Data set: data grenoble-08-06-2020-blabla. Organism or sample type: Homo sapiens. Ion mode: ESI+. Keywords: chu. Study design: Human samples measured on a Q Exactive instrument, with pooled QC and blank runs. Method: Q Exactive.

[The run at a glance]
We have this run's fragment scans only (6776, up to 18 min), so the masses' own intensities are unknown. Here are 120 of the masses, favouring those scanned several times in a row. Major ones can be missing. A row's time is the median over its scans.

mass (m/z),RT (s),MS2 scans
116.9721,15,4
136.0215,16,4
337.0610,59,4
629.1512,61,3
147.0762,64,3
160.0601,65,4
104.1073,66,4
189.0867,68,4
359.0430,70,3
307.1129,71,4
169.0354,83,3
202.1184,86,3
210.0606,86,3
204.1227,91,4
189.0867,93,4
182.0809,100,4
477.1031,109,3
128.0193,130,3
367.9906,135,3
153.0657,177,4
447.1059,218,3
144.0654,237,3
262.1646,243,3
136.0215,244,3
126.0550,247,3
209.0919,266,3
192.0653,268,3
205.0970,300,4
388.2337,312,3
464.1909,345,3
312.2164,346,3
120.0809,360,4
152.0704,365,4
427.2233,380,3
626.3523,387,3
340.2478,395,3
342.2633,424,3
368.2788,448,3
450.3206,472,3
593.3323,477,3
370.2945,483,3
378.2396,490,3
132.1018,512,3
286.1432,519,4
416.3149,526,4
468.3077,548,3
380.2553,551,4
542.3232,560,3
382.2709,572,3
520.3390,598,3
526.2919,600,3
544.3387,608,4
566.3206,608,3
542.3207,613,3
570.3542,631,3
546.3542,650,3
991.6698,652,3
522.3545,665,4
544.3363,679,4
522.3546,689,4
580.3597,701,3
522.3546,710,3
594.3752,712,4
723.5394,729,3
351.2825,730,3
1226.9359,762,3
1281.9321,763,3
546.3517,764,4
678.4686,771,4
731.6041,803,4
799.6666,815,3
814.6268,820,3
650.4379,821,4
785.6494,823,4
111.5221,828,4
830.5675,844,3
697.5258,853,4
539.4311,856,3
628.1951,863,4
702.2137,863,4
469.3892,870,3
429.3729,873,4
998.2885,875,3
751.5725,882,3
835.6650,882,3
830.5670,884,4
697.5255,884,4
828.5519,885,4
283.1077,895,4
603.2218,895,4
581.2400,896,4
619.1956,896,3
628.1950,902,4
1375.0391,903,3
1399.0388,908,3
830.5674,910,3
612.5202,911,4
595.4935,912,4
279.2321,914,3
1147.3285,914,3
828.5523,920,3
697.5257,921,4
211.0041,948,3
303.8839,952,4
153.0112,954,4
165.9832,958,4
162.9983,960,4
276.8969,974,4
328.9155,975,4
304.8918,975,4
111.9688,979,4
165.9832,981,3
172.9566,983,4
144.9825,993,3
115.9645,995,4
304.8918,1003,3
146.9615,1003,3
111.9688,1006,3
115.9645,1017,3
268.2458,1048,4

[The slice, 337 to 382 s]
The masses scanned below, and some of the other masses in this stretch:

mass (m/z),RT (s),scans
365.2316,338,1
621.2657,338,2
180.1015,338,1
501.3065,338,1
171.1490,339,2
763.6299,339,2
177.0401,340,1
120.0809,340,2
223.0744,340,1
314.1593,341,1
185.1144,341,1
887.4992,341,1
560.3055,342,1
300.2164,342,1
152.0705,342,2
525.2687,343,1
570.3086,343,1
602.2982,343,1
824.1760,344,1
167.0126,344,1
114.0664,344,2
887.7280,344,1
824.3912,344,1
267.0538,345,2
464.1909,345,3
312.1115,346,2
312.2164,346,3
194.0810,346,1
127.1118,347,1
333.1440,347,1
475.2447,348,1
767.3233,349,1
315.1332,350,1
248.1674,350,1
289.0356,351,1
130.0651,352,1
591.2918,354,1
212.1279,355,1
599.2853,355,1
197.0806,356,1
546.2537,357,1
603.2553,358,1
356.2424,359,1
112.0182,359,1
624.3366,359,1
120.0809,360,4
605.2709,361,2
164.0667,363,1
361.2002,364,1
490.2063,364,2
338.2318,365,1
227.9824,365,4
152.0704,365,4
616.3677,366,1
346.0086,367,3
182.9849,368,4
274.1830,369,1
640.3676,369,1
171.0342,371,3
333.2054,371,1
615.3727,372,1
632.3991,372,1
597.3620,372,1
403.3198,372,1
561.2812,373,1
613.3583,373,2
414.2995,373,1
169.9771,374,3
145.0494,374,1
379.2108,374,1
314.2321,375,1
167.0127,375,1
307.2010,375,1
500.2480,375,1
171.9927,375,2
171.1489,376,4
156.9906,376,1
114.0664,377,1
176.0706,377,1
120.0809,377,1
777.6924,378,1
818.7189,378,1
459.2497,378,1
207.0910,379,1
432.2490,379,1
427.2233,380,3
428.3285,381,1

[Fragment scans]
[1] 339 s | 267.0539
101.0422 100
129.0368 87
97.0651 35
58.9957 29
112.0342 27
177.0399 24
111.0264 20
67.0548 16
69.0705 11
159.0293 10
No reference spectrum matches. No confident formula. Small ions: 159.0293 C6H7O5+, 97.0651 C6H9O+, 69.0705 C5H9+, 67.0548 C5H7+.

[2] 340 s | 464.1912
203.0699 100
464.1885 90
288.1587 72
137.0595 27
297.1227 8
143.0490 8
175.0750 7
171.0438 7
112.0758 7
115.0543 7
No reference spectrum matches. No confident formula. Small ions: 143.0490 C10H7O+, 115.0543 C9H7+, 112.0758 C6H10NO+.

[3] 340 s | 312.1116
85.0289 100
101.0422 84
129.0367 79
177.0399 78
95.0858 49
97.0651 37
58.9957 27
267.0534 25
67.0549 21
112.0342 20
Best ion formula, uncertain: C11H22NO7S+. (p = 0.63).
Annotated peaks: 267.0534 C9H15O7S+ (loss of C2H7N); 177.0399 C6H9O6+; 129.0367 C6H9OS+; 101.0422 C5H9S+; 97.0651 C6H9O+; 95.0858 C7H11+; 85.0289 C4H5O2+; 67.0549 C5H7+; 58.9957 C2H3S+

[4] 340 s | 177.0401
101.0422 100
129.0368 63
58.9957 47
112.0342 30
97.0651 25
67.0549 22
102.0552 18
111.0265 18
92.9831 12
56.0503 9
Best ion formula, uncertain: C7H13OS2+. (p = 0.53).
Annotated peaks: 129.0368 C6H9OS+ (loss of CH4S); 111.0265 C6H7S+; 101.0422 C5H9S+ (loss of C2H4OS); 97.0651 C6H9O+ (loss of CH4S2); 92.9831 C2H5S2+ (loss of C5H8O); 67.0549 C5H7+; 58.9957 C2H3S+

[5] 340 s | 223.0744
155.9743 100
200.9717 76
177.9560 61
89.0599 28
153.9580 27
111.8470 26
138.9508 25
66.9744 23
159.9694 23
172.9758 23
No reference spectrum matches. No confident formula. Small ions: 89.0599 C4H9O2+.

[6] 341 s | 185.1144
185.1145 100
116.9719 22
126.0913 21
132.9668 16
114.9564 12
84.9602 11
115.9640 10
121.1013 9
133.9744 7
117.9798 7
Likely inorganic or metal-containing ion. This scan alone may not settle the call. (p = 0.78)

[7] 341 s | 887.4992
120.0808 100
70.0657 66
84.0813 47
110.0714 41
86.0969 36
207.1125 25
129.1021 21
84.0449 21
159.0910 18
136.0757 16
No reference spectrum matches. No confident formula. Small ions: 136.0757 C8H10NO+, 129.1021 C6H13N2O+, 120.0808 C8H10N+, 110.0714 C5H8N3+, 86.0969 C5H12N+, 84.0813 C5H10N+, 84.0449 C4H6NO+, 70.0657 C4H8N+.

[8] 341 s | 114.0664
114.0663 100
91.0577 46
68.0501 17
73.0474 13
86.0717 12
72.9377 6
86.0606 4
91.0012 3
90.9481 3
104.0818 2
Best ion formula, uncertain: C4H8N3O+. Possibly formed in the source.

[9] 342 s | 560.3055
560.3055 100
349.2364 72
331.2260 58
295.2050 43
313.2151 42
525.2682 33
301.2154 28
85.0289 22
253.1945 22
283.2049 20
Likely formula C27H42O11 ([M+NH4]+, ion C27H46NO11+).

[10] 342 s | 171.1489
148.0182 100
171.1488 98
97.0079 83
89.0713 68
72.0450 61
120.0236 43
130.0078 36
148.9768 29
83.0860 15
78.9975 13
Likely formula C9H18N2O ([M+H]+, ion C9H19N2O+). Much of the strong signal is not assigned to this ion.

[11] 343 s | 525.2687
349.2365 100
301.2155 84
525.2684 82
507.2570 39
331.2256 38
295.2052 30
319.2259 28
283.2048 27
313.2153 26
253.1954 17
Appears at about the same time as scan 9, and the two masses fit one molecule, C27H42O11, as [M+NH4]+ there and [M+H-H2O]+ here. That would make the ion C27H41O10+.

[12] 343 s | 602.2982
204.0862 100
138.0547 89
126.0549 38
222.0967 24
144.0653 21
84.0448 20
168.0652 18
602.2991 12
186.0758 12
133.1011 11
Best ion formula, uncertain: C29H48NO10S+. (p = 0.61).
Annotated peaks: 602.2991 precursor; 222.0967 C8H16NO6+; 204.0862 C8H14NO5+; 186.0758 C8H12NO4+; 168.0652 C8H10NO3+; 144.0653 C6H10NO3+; 138.0547 C7H8NO2+; 133.1011 C10H13+; 126.0549 C6H8NO2+; 84.0448 C4H6NO+

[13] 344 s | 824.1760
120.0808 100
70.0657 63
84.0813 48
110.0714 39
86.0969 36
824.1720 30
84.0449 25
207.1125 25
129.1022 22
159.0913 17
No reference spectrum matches. No confident formula. Small ions: 129.1022 C6H13N2O+, 120.0808 C8H10N+, 110.0714 C5H8N3+, 86.0969 C5H12N+, 84.0813 C5H10N+, 84.0449 C4H6NO+, 70.0657 C4H8N+.

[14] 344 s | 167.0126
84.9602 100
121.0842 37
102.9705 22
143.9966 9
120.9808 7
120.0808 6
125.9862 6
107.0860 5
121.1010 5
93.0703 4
Likely calcium adduct ion: CaC5H7N2O2+. This scan alone may not settle the call. (p = 0.74)

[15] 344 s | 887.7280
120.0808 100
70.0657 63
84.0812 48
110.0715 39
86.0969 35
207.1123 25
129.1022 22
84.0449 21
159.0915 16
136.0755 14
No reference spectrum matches. No confident formula. Small ions: 159.0915 C10H11N2+, 136.0755 C8H10NO+, 129.1022 C6H13N2O+, 120.0808 C8H10N+, 110.0715 C5H8N3+, 86.0969 C5H12N+, 84.0812 C5H10N+, 84.0449 C4H6NO+, 70.0657 C4H8N+.

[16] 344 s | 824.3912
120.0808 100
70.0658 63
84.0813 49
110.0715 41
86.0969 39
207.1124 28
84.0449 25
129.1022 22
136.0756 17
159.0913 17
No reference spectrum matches. No confident formula. Small ions: 136.0756 C8H10NO+, 129.1022 C6H13N2O+, 120.0808 C8H10N+, 110.0715 C5H8N3+, 86.0969 C5H12N+, 84.0813 C5H10N+, 84.0449 C4H6NO+, 70.0658 C4H8N+.

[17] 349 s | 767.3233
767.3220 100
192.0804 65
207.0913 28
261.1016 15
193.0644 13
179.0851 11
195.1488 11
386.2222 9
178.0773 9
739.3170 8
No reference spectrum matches. No confident formula.

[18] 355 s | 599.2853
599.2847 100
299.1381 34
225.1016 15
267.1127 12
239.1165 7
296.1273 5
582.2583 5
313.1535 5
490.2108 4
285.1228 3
Likely formula C34H38N4O6 ([M+H]+, ion C34H39N4O6+).

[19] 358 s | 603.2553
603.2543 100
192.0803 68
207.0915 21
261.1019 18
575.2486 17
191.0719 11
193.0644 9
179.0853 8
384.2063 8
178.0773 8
Best ion formula, uncertain: C31H35N6O7+. (p = 0.68).
Candidates for C31H34N6O7 [M+H]+, with the chance of each: CCCCC1=NC2(CC=CC2)C(=O)N1Cc1ccc(-c2ccccc2-c2nnn(C3OC(C(=O)O)C(O)C(O)C3O)n2)cc1 (in silico) (10%); O=C(O)C1OC(n2nnc(-c3ccccc3-c3ccc(CN4C(=O)C5(CCCC5)N=C4CC4CC4)cc3)n2)C(O)C(O)C1O (in silico) (4%); something else (86%)
Annotated peaks: 603.2543 precursor; 261.1019 C17H13N2O+; 207.0915 C14H11N2+; 193.0644 C14H9O+; 192.0803 C14H10N+; 179.0853 C14H11+; 178.0773 C14H10+•

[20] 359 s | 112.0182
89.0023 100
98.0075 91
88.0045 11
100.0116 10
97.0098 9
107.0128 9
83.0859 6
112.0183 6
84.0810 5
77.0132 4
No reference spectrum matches. No confident formula.

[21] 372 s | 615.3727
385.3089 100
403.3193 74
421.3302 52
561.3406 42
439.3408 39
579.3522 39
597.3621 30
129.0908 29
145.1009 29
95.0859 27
Composition C32H55O11+; not identified further.

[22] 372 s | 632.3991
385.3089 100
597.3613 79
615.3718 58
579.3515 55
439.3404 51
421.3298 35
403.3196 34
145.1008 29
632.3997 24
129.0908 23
Likely formula C32H54O11 ([M+NH4]+, ion C32H58NO11+).

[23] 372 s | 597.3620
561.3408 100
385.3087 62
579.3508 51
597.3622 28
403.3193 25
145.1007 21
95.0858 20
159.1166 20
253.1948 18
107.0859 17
Elutes with scan 22, and together they fit one molecule, C32H54O11, as [M+NH4]+ there and [M+H-H2O]+ here. So this ion is probably C32H53O10+.
Annotated peaks: 597.3622 precursor; 253.1948 C19H25+; 159.1166 C12H15+; 145.1007 C11H13+; 107.0859 C8H11+; 95.0858 C7H11+

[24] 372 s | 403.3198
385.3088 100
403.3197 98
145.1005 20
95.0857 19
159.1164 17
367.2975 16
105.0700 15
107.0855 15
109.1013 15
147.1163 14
Composition C26H43O3+; not identified further. (p = 1.00). Class: Steroids and steroid derivatives. Possibly formed in the source.
Annotated peaks: 403.3197 precursor; 159.1164 C12H15+; 147.1163 C11H15+; 145.1005 C11H13+; 109.1013 C8H13+; 107.0855 C8H11+; 105.0700 C8H9+; 95.0857 C7H11+

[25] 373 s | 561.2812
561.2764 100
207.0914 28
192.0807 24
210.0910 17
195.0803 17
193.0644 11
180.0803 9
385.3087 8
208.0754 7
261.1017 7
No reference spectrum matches. No confident formula.

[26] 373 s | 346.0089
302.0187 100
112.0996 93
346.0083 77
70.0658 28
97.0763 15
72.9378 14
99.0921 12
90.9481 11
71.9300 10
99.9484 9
Likely iron adduct ion: FeC10H14N2O8+. (p = 0.67)

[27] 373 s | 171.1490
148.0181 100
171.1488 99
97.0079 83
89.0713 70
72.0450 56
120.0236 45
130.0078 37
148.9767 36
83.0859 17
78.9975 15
Likely formula C9H18N2O ([M+H]+, ion C9H19N2O+). Much of the strong signal is not assigned to this ion.

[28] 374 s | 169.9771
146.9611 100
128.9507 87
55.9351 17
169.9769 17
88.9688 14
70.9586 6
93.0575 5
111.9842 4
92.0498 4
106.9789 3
Likely inorganic or metal-containing ion. (p = 0.80)

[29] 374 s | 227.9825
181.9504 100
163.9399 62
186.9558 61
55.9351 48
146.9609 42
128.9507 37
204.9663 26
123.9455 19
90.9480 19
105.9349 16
Likely inorganic or metal-containing ion. (p = 0.80)

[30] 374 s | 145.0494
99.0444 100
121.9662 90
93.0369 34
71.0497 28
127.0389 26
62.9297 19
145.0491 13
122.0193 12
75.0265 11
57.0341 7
Composition C6H9O4+; not identified further.

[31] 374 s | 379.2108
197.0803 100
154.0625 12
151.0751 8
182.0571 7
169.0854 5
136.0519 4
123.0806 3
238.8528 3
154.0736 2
[M+H]+ of C21H30O6; best candidate, uncertain: CCCCCCCCCC(=CC1=C(C)C(=O)C(OC)=C(OC)C1=O)C(=O)O. (p = 0.53). Class: Prenol lipids.
Candidates for C21H30O6 [M+H]+, with the chance of each: CCCCCCCCCC(=CC1=C(C)C(=O)C(OC)=C(OC)C1=O)C(=O)O (53%); something else (47%)
Annotated peaks: 197.0803 C10H13O4+; 169.0854 C9H13O3+; 154.0625 C8H10O3+•; 151.0751 C9H11O2+

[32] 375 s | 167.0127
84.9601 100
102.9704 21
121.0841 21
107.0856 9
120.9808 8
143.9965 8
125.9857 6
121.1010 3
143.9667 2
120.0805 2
Likely inorganic or metal-containing ion. (p = 0.80)

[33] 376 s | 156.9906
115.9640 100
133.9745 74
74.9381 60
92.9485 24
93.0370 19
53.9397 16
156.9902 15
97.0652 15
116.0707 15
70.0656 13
Likely inorganic or metal-containing ion. (p = 0.80)

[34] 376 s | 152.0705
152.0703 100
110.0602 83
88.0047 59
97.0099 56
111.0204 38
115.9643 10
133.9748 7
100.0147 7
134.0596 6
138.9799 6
Acetaminophen, CC(=O)Nc1ccc(O)cc1; C8H9NO2, [M+H]+. No standard was run.

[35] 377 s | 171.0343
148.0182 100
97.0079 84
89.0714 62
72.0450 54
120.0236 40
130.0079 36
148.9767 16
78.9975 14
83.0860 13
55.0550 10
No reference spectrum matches. No confident formula.

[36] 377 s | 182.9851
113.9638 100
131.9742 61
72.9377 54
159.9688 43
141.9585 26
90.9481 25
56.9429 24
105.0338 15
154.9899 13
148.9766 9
Likely inorganic or metal-containing ion. (p = 0.80)

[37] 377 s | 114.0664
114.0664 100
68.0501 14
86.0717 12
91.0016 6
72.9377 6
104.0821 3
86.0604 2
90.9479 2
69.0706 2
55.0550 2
Composition C4H8N3O+; not identified further. This scan alone may not settle the call.

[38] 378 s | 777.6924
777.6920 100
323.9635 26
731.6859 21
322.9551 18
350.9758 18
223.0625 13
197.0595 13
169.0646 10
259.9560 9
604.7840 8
Composition C47H94NaO6+; not identified further.

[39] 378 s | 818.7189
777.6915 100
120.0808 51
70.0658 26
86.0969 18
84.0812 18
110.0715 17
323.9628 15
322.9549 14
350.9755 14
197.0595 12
Composition C49H97NNaO6+; not identified further. This ion alone may not settle the call.

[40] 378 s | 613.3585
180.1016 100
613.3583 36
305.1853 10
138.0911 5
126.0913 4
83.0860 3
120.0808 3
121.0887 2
Best ion formula, uncertain: C33H49N4O7+. (p = 0.70).
Annotated peaks: 613.3583 precursor; 180.1016 C10H14NO2+; 138.0911 C8H12NO+

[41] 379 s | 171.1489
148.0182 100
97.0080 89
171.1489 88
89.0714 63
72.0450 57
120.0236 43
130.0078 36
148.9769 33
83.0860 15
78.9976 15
Likely formula C9H18N2O ([M+H]+, ion C9H19N2O+). Much of the strong signal is not assigned to this ion.

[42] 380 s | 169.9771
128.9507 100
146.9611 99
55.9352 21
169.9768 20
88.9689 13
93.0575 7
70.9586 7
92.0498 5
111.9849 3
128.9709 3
Likely inorganic or metal-containing ion. (p = 0.80)

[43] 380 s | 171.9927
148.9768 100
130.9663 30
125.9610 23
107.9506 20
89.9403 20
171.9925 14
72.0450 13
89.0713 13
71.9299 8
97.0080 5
Likely inorganic or metal-containing ion. (p = 0.80)

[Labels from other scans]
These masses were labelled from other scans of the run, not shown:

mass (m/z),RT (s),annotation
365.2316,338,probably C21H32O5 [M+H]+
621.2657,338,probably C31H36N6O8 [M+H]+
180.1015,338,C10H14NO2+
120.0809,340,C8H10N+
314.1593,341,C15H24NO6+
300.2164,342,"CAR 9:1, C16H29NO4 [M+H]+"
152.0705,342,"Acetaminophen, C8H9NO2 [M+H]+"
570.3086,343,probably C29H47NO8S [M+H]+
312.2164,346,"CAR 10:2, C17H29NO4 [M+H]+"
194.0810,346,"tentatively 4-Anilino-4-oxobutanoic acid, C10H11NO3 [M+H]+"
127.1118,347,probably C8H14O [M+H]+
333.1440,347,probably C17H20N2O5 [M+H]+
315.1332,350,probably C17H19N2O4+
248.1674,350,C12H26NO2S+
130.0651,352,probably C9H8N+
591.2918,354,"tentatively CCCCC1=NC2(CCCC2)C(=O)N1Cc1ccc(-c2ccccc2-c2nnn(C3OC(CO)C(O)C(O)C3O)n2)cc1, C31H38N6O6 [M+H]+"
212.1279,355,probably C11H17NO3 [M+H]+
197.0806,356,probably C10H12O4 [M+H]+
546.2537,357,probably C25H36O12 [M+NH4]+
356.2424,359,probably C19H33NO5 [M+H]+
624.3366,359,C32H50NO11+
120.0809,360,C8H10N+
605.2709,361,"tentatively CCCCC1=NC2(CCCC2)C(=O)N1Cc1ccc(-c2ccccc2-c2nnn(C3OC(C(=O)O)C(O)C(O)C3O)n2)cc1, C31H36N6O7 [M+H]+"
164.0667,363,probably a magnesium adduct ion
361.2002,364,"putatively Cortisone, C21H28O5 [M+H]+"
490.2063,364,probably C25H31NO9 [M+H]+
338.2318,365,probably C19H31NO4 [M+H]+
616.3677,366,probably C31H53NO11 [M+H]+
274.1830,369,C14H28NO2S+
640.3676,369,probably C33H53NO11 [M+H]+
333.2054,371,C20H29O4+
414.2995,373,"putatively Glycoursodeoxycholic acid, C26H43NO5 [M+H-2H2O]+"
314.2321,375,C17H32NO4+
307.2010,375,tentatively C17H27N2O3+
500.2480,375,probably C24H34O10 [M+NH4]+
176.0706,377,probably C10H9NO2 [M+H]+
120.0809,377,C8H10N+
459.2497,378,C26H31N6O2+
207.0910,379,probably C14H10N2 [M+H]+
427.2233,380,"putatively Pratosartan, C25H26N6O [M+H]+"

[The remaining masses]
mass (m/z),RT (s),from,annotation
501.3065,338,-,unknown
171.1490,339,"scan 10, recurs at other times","probably C9H18N2O [M+H]+ (the spectrum may be mixed) (perhaps background, or a peak's tail)"
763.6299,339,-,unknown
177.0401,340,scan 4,tentatively C7H13OS2+
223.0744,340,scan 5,unknown
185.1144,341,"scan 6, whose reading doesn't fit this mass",unknown
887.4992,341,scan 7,unknown
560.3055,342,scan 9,probably C27H42O11 [M+NH4]+
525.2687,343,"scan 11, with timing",probably [M+H-H2O]+ of the molecule that gives 560.3055 (C27H42O11)
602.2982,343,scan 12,tentatively C29H48NO10S+
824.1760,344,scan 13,unknown
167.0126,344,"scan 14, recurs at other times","probably a calcium adduct ion (perhaps background, or a peak's tail)"
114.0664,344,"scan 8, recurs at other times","tentatively C4H8N3O+ (perhaps background, or a peak's tail)"
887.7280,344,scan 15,unknown
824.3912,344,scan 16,unknown
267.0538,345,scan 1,unknown
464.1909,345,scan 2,unknown
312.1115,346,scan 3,tentatively C11H22NO7S+
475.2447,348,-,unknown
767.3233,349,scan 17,unknown
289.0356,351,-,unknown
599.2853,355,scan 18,probably C34H38N4O6 [M+H]+
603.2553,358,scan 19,tentatively C31H35N6O7+
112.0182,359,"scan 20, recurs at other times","unknown (perhaps background, or a peak's tail)"
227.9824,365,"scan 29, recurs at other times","probably an inorganic or metal-containing ion (perhaps background, or a peak's tail)"
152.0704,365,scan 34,"likely Acetaminophen, C8H9NO2 [M+H]+"
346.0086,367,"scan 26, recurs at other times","probably an iron adduct ion (perhaps background, or a peak's tail)"
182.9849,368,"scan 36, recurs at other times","probably an inorganic or metal-containing ion (perhaps background, or a peak's tail)"
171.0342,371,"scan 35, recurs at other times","unknown (perhaps background, or a peak's tail)"
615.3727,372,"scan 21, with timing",probably [M+H]+ of the molecule that gives 632.3991 (C32H54O11)
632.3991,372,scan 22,probably C32H54O11 [M+NH4]+
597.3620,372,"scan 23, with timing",probably [M+H-H2O]+ of the molecule that gives 632.3991 (C32H54O11)
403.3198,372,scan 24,C26H43O3+
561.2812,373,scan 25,unknown
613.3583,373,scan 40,tentatively C33H49N4O7+
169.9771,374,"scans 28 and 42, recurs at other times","probably an inorganic or metal-containing ion (perhaps background, or a peak's tail)"
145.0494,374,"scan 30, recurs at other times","probably C6H9O4+ (perhaps background, or a peak's tail)"
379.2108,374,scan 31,"tentatively CCCCCCCCCC(=CC1=C(C)C(=O)C(OC)=C(OC)C1=O)C(=O)O, C21H30O6 [M+H]+"
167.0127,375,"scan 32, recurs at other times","probably an inorganic or metal-containing ion (perhaps background, or a peak's tail)"
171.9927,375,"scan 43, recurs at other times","probably an inorganic or metal-containing ion (perhaps background, or a peak's tail)"
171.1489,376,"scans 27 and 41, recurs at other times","probably C9H18N2O [M+H]+ (the spectrum may be mixed) (perhaps background, or a peak's tail)"
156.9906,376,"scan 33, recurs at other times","probably an inorganic or metal-containing ion (perhaps background, or a peak's tail)"
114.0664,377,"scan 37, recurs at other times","probably C4H8N3O+ (perhaps background, or a peak's tail)"
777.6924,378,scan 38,probably C47H94NaO6+
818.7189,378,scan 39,probably C49H97NNaO6+
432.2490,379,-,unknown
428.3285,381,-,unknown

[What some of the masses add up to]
- At 342 s, 2 masses probably come from one molecule, C27H42O11: 560.3055 [M+NH4]+ and 525.2687 [M+H-H2O]+.
- At 372 s, 3 masses probably come from one molecule, C32H54O11: 632.3991 [M+NH4]+, 615.3727 [M+H]+ and 597.3620 [M+H-H2O]+.